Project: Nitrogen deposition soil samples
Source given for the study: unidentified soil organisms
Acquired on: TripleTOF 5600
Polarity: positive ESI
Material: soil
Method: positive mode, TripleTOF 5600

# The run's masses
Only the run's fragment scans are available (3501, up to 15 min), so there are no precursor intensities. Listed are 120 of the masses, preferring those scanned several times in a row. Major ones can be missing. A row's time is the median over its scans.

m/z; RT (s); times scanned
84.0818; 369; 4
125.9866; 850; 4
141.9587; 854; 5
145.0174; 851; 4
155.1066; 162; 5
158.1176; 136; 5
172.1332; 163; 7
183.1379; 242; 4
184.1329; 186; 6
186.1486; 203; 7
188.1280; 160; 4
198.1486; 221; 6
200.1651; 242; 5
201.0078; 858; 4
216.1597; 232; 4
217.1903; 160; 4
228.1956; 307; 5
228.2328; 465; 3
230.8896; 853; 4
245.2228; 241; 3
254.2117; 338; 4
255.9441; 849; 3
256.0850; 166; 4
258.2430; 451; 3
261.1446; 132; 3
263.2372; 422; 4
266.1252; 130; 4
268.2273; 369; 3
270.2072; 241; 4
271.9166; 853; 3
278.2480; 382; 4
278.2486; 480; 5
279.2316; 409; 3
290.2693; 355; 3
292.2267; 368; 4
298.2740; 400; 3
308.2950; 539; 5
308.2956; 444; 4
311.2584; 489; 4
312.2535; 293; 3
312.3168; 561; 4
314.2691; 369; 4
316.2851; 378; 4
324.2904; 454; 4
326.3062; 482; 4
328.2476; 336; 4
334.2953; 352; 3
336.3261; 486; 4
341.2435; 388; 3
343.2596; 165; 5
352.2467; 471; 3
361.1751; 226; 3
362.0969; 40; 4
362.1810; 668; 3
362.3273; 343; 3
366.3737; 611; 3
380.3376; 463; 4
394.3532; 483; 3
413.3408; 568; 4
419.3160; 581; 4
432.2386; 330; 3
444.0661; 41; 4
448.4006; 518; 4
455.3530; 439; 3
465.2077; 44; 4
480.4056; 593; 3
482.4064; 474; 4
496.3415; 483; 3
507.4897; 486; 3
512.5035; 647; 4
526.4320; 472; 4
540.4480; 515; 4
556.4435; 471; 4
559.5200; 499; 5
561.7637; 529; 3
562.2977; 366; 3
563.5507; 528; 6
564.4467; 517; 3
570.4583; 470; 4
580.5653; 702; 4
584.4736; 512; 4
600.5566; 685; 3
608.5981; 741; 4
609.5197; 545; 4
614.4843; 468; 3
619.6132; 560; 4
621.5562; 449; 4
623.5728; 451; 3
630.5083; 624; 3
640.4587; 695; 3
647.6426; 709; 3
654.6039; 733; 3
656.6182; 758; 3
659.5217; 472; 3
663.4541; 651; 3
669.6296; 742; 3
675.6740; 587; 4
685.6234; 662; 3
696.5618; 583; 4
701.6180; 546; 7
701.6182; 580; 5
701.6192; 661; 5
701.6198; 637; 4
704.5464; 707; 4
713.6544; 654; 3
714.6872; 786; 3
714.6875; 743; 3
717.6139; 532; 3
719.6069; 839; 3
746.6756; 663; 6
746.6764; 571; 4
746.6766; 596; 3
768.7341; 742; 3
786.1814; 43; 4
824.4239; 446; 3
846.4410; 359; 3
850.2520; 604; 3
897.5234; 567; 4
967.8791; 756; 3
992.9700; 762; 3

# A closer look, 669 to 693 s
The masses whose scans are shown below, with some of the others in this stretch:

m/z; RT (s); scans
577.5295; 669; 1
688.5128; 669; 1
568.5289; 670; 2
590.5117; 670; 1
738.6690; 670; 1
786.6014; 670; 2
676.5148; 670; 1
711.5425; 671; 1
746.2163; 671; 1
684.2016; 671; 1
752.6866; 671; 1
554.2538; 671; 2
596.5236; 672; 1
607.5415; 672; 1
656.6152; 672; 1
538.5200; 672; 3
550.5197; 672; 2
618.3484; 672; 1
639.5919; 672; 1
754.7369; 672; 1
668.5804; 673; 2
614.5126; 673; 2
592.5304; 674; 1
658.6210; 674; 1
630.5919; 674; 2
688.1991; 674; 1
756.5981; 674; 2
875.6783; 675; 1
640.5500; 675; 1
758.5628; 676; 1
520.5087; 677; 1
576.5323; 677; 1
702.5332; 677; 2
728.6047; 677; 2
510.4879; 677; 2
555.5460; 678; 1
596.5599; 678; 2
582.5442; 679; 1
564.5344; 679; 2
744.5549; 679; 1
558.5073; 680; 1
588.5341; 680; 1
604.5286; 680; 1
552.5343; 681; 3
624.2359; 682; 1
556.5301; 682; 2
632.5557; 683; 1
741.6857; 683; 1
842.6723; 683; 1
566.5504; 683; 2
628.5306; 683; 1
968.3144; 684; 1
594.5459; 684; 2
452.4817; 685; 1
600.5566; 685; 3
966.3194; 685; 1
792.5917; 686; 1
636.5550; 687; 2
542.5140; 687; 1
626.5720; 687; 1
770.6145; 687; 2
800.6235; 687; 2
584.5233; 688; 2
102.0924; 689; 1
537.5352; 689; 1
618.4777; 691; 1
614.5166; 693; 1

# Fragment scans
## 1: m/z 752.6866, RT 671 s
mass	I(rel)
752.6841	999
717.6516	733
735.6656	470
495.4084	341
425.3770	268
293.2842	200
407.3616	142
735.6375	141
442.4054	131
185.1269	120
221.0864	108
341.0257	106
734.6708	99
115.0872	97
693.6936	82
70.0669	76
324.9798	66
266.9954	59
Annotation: Tentative composition C45H90N3O5+. Confidence 0.54.
Peaks:
- 115.0872 C5H11N2O+
- 293.2842 C20H37O+
- 407.3616 C25H47N2O2+
- 425.3770 C25H49N2O3+
- 495.4084 C30H55O5+
- 717.6516 C45H85N2O4+ loss of H2O + NH3
- 735.6656 C45H87N2O5+ loss of NH3
- 752.6841 C45H90N3O5+ precursor
Ranked candidates for C45H86N2O5 [M+NH4]+:
- CCCCCCCCC=CCCCCCCCCCC(=O)OC(CCCCCCCCCCC)CCCCCCCC(=O)NC(CCCN)C(=O)O (21%)
- CCCCCCCCC=CCCCCCCCCCC(=O)OC(CCCCCCCCCCCCCCCCC)CC(=O)NC(CCCN)C(=O)O (in silico) (4%)
- not listed (75%)

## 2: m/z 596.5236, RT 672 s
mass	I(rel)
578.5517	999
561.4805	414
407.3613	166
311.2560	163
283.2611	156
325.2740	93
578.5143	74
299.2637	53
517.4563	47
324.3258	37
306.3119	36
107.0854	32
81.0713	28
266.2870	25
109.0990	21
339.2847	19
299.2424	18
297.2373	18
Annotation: Tentative composition C36H70NO5+. This scan alone may not settle the call.

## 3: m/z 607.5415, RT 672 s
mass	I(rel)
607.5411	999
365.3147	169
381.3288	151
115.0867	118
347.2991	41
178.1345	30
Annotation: Tentatively Ornithine-containing lipid, CC(C)CCCCCCCCCCCC(=O)OC(CCCCCCCCCCCC(C)C)CC(=O)NC(CCCN)C(=O)O or a related isomer (C37H72N2O5, [M+H-H2O]+). Confidence 0.51.
Peaks:
- 115.0867 C5H11N2O+
- 178.1345 C12H18O+•
- 365.3147 C22H41N2O2+
- 607.5411 C37H71N2O4+ precursor
Ranked candidates for C37H72N2O5 [M+H-H2O]+:
- Ornithine-containing lipid, CC(C)CCCCCCCCCCCC(=O)OC(CCCCCCCCCCCC(C)C)CC(=O)NC(CCCN)C(=O)O (37%)
- not listed (63%)

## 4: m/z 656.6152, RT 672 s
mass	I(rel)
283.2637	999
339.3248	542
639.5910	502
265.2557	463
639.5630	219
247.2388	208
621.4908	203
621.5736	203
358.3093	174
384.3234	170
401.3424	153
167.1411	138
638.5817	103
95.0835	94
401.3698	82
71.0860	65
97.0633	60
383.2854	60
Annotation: Ion C40H82NO5+, likely [M+NH4]+ of C40H78O5; structure open. This scan alone may not settle the call. Confidence 0.78.
Peaks:
- 71.0860 C5H11+
- 283.2637 C18H35O2+
- 339.3248 C22H43O2+
- 358.3093 C24H40NO+
- 639.5910 C40H79O5+ loss of NH3

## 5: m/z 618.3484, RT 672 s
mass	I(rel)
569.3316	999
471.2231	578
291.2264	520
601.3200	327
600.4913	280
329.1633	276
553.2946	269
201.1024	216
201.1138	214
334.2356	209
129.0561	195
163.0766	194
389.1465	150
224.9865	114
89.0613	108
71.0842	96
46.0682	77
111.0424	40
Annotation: Neutral losses: NH3 to 601.3200.

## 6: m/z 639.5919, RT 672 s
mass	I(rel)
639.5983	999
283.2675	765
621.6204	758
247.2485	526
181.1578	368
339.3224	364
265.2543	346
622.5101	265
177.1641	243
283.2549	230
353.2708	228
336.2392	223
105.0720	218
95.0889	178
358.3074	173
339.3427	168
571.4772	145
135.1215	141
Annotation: Appears at about the same time as scan 4, and together they fit one molecule, C40H78O5, as [M+NH4]+ there and [M+H]+ here. That would make the ion C40H79O5+.

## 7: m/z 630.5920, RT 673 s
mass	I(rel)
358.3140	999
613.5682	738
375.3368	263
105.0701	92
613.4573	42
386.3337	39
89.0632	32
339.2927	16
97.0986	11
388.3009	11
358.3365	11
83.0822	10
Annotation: Tentative composition C40H76N3O2+. Confidence 0.81.
Peaks:
- 105.0701 C8H9+
- 375.3368 C24H43N2O+
- 613.5682 C40H73N2O2+ loss of NH3

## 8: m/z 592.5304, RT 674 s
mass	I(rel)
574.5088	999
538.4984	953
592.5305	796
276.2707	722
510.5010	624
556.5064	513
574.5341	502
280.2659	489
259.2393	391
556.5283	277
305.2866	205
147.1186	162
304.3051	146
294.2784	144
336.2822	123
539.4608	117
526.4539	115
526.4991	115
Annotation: Composition C37H70NO4+; not identified further. This scan alone may not settle the call.

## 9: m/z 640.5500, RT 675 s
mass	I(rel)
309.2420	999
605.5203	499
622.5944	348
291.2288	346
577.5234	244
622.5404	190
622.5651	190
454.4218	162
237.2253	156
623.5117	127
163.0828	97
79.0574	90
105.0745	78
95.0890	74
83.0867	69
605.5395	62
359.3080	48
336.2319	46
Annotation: Tentative composition C38H74NO6+.

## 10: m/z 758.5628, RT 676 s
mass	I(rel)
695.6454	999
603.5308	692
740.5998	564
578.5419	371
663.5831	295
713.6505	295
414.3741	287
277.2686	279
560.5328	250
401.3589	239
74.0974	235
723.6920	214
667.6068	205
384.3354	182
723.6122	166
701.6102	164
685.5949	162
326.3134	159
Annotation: Small ions: 74.0974 C4H12N+.

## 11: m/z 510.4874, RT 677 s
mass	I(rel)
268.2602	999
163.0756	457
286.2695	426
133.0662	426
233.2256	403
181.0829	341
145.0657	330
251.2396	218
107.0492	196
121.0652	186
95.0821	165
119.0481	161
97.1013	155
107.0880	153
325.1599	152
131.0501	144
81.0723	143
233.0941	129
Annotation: Composition C32H64NO3+; not identified further. This scan alone may not settle the call.

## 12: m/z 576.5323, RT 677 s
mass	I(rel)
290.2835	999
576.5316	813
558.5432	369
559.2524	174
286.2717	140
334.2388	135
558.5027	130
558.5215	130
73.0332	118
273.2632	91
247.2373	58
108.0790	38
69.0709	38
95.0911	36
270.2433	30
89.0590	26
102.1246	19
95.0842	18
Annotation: Tentatively the lipid Cer 37:3;O2 (C37H69NO3, [M+H]+). This scan alone may not settle the call. Confidence 0.53.
Peaks:
- 290.2835 C20H36N+
- 558.5027 C37H66O3+•
- 558.5215 C37H68NO2+ loss of H2O
- 576.5316 C37H70NO3+ precursor

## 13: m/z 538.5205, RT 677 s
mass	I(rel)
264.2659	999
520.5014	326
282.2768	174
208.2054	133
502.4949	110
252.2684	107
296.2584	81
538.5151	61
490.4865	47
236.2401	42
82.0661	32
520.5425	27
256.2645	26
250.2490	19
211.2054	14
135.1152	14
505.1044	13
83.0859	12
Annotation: Composition C34H68NO3+; not identified further. This scan alone may not settle the call.

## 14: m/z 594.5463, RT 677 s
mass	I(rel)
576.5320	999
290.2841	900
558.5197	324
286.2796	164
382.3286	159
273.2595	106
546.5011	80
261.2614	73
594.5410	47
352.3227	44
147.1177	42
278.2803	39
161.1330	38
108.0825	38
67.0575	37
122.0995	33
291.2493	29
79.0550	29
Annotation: Probably Cer 37:2;O3, C37H71NO4, as [M+H]+. Confidence 0.87.
Peaks:
- 147.1177 C11H15+
- 273.2595 C20H33+
- 290.2841 C20H36N+
- 352.3227 C22H42NO2+
- 576.5320 C37H70NO3+ loss of H2O
- 594.5410 C37H72NO4+ precursor

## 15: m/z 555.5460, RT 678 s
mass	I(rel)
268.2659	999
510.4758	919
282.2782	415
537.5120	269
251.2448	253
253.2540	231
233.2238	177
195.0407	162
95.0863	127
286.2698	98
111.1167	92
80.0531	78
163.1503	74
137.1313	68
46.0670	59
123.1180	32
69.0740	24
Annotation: Composition C34H71N2O3+; not identified further. This ion alone may not settle the call.

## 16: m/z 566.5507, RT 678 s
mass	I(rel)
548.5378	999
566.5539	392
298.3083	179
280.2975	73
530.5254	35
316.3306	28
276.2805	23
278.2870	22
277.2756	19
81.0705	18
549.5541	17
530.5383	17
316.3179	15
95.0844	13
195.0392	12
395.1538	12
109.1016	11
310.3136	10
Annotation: Ion C36H72NO3+, likely [M+H]+ of C36H71NO3; structure open. This scan alone may not settle the call. Confidence 0.84.
Peaks:
- 548.5378 C36H70NO2+ loss of H2O
- 566.5539 C36H72NO3+ precursor

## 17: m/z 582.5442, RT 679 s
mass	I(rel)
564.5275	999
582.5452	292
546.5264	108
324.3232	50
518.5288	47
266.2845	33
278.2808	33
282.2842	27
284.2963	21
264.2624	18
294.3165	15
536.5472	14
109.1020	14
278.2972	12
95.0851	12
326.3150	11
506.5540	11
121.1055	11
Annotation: Tentative composition C36H72NO4+. This ion alone may not settle the call.

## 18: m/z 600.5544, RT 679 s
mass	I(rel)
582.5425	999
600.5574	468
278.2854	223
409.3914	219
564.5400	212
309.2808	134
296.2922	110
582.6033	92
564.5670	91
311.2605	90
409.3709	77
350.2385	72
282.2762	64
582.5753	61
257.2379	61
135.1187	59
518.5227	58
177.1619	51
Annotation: Tentatively the lipid Cer 36:0;O4 (C36H73NO5, [M+H]+). Confidence 0.58.
Peaks:
- 278.2854 C19H36N+
- 309.2808 C20H37O2+
- 582.5425 C36H72NO4+ loss of H2O
- 600.5574 C36H74NO5+ precursor

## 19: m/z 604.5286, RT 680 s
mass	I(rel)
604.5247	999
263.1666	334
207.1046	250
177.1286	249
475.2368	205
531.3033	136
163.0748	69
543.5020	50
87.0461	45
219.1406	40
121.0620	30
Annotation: Candidate ion formulas, none certain: C38H70NO4+ 0.39.

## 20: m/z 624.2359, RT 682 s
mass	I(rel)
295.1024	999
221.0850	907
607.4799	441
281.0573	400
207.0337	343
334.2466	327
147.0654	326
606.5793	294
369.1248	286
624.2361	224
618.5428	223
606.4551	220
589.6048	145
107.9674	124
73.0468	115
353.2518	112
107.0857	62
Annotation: Likely siloxane background ion. Confidence 0.95.

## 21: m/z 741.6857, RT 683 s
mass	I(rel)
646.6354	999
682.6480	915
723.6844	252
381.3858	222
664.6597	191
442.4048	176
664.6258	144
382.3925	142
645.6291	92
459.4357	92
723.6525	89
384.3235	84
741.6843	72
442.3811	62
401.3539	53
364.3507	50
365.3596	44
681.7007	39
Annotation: Candidate ion formulas, none certain: C48H89N2O3+ 0.66. If C48H89N2O3+: assigned product ions: 682.6480 C46H84NO2+, 664.6597 C43H86NO3+, 645.6291 C42H81N2O2+, 442.4048 C30H52NO+, 401.3539 C26H45N2O+, 381.3858 C24H49N2O+.

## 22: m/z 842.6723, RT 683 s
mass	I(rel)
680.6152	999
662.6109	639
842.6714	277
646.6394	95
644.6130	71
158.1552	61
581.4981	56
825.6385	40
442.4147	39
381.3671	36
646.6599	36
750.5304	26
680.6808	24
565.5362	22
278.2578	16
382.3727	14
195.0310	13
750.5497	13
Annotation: Tentatively the lipid HexCer 42:2;O4 (C48H91NO10, [M+H]+). Confidence 0.52.
Peaks:
- 158.1552 C9H20NO+
- 644.6130 C46H78N+
- 662.6109 C42H80NO4+ loss of C6H12O6
- 680.6152 C42H82NO5+ loss of C6H10O5
- 842.6714 C48H92NO10+ precursor

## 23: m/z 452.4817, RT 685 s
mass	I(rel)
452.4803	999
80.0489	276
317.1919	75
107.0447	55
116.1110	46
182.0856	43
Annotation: Candidate ion formulas, none certain: C30H62NO+ 0.36.

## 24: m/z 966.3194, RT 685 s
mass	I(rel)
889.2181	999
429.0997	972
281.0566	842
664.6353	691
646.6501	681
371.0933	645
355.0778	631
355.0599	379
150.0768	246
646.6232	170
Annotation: Likely siloxane background ion. This scan alone may not settle the call. Confidence 0.93.

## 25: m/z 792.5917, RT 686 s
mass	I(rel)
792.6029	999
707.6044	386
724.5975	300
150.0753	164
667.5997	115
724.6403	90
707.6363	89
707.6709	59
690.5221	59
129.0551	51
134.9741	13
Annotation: Tentative composition C44H83NNaO9+. This ion alone may not settle the call.

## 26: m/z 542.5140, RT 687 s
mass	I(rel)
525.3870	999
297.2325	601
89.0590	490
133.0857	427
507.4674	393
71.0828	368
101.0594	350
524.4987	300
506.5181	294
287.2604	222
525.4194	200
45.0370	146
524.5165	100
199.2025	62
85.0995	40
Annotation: Tentative composition C33H68NO4+.

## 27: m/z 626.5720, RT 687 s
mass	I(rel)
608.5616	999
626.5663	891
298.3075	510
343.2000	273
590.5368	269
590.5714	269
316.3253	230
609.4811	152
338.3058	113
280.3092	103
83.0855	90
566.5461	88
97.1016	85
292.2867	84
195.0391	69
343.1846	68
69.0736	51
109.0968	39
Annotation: Neutral losses: H2O to 608.5616. Small ions: 97.1016 C7H13+, 83.0855 C6H11+.

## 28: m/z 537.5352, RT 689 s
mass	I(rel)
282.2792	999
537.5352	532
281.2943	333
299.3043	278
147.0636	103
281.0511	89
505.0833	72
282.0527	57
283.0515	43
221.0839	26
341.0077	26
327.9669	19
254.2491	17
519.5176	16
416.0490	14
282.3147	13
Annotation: [M+H]+ of C34H68N2O2; probably N-[2-(hexadecanoylamino)ethyl]hexadecanamide, CCCCCCCCCCCCCCCC(=O)NCCNC(=O)CCCCCCCCCCCCCCC or a near isomer. Confidence 0.71.
Peaks:
- 281.2943 C18H37N2+
- 282.2792 C18H36NO+
- 299.3043 C18H39N2O+
- 537.5352 C34H69N2O2+ precursor

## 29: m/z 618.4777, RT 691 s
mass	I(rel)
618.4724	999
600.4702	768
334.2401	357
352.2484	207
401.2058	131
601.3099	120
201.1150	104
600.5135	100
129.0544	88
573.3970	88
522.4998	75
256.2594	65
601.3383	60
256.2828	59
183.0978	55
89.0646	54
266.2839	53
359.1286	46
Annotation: Tentative composition C34H68NO6S+. Confidence 0.83. Class: Fatty Acyls.
Peaks:
- 129.0544 C6H9O3+
- 201.1150 C13H15NO+•
- 266.2839 C18H36N+
- 600.4702 C34H66NO5S+ loss of H2O
- 618.4724 C34H68NO6S+ precursor

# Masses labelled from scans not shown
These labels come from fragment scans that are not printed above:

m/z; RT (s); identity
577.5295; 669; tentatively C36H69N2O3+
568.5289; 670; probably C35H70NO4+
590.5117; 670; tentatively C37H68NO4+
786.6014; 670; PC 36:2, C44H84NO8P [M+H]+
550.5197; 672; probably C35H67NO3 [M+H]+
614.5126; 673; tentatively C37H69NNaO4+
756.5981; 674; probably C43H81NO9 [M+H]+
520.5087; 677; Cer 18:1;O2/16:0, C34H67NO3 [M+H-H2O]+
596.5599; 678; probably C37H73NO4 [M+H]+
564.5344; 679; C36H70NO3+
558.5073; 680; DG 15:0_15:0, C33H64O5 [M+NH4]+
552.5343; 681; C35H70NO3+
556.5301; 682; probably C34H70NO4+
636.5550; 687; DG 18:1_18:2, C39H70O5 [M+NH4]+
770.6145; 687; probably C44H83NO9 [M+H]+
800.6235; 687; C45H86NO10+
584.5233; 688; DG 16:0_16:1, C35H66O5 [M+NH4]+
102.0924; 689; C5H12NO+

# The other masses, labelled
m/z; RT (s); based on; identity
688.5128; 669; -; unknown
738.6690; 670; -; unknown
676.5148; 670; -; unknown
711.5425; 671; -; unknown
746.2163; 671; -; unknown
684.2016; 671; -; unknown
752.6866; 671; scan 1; tentatively C45H90N3O5+
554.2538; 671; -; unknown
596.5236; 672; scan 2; tentatively C36H70NO5+
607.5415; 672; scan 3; tentatively Ornithine-containing lipid or an isomer, C37H72N2O5 [M+H-H2O]+
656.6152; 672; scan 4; probably C40H78O5 [M+NH4]+
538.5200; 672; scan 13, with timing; probably [M+H]+ of the molecule that gives 520.5087 (Cer 18:1;O2/16:0)
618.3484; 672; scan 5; unknown
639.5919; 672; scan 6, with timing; probably [M+H]+ of the molecule that gives 656.6152 (C40H78O5)
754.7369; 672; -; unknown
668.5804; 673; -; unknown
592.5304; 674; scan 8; probably C37H70NO4+
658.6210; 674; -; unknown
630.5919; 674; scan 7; tentatively C40H76N3O2+
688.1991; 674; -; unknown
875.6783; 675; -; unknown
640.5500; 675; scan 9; tentatively C38H74NO6+
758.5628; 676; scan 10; unknown
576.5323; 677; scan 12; tentatively Cer 37:3;O2, C37H69NO3 [M+H]+
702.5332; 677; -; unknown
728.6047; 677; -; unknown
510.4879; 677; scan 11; probably C32H64NO3+
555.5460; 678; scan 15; probably C34H71N2O3+
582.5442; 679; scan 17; tentatively C36H72NO4+
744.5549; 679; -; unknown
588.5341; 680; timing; probably [M+Na]+ of the molecule that gives 566.5504 (C36H71NO3)
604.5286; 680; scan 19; unknown
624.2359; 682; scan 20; probably a siloxane background ion
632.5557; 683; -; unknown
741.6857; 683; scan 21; unknown
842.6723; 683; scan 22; tentatively HexCer 42:2;O4, C48H91NO10 [M+H]+
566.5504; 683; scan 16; probably C36H71NO3 [M+H]+
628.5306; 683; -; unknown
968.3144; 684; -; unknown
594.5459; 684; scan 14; likely Cer 37:2;O3, C37H71NO4 [M+H]+
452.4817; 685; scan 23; unknown
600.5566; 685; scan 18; tentatively Cer 36:0;O4, C36H73NO5 [M+H]+
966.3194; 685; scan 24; probably a siloxane background ion
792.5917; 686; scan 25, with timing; probably [M+Na]+ of the molecule that gives 770.6145 (C44H83NO9)
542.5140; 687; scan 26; tentatively C33H68NO4+
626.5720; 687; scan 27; unknown
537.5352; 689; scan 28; likely N-[2-(hexadecanoylamino)ethyl]hexadecanamide or an isomer, C34H68N2O2 [M+H]+, usually a lab contaminant
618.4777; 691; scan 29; tentatively C34H68NO6S+
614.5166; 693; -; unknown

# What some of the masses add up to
- At 672 s, 2 masses probably come from one molecule, C40H78O5: 656.6152 [M+NH4]+ and 639.5919 [M+H]+.
- At 677 s, 2 masses probably come from one molecule, Cer 18:1;O2/16:0 (C34H67NO3): 520.5087 [M+H-H2O]+ and 538.5200 [M+H]+.
- At 683 s, 2 masses probably come from one molecule, C36H71NO3: 566.5504 [M+H]+ and 588.5341 [M+Na]+.
- At 687 s, 2 masses probably come from one molecule, C44H83NO9: 770.6145 [M+H]+ and 792.5917 [M+Na]+.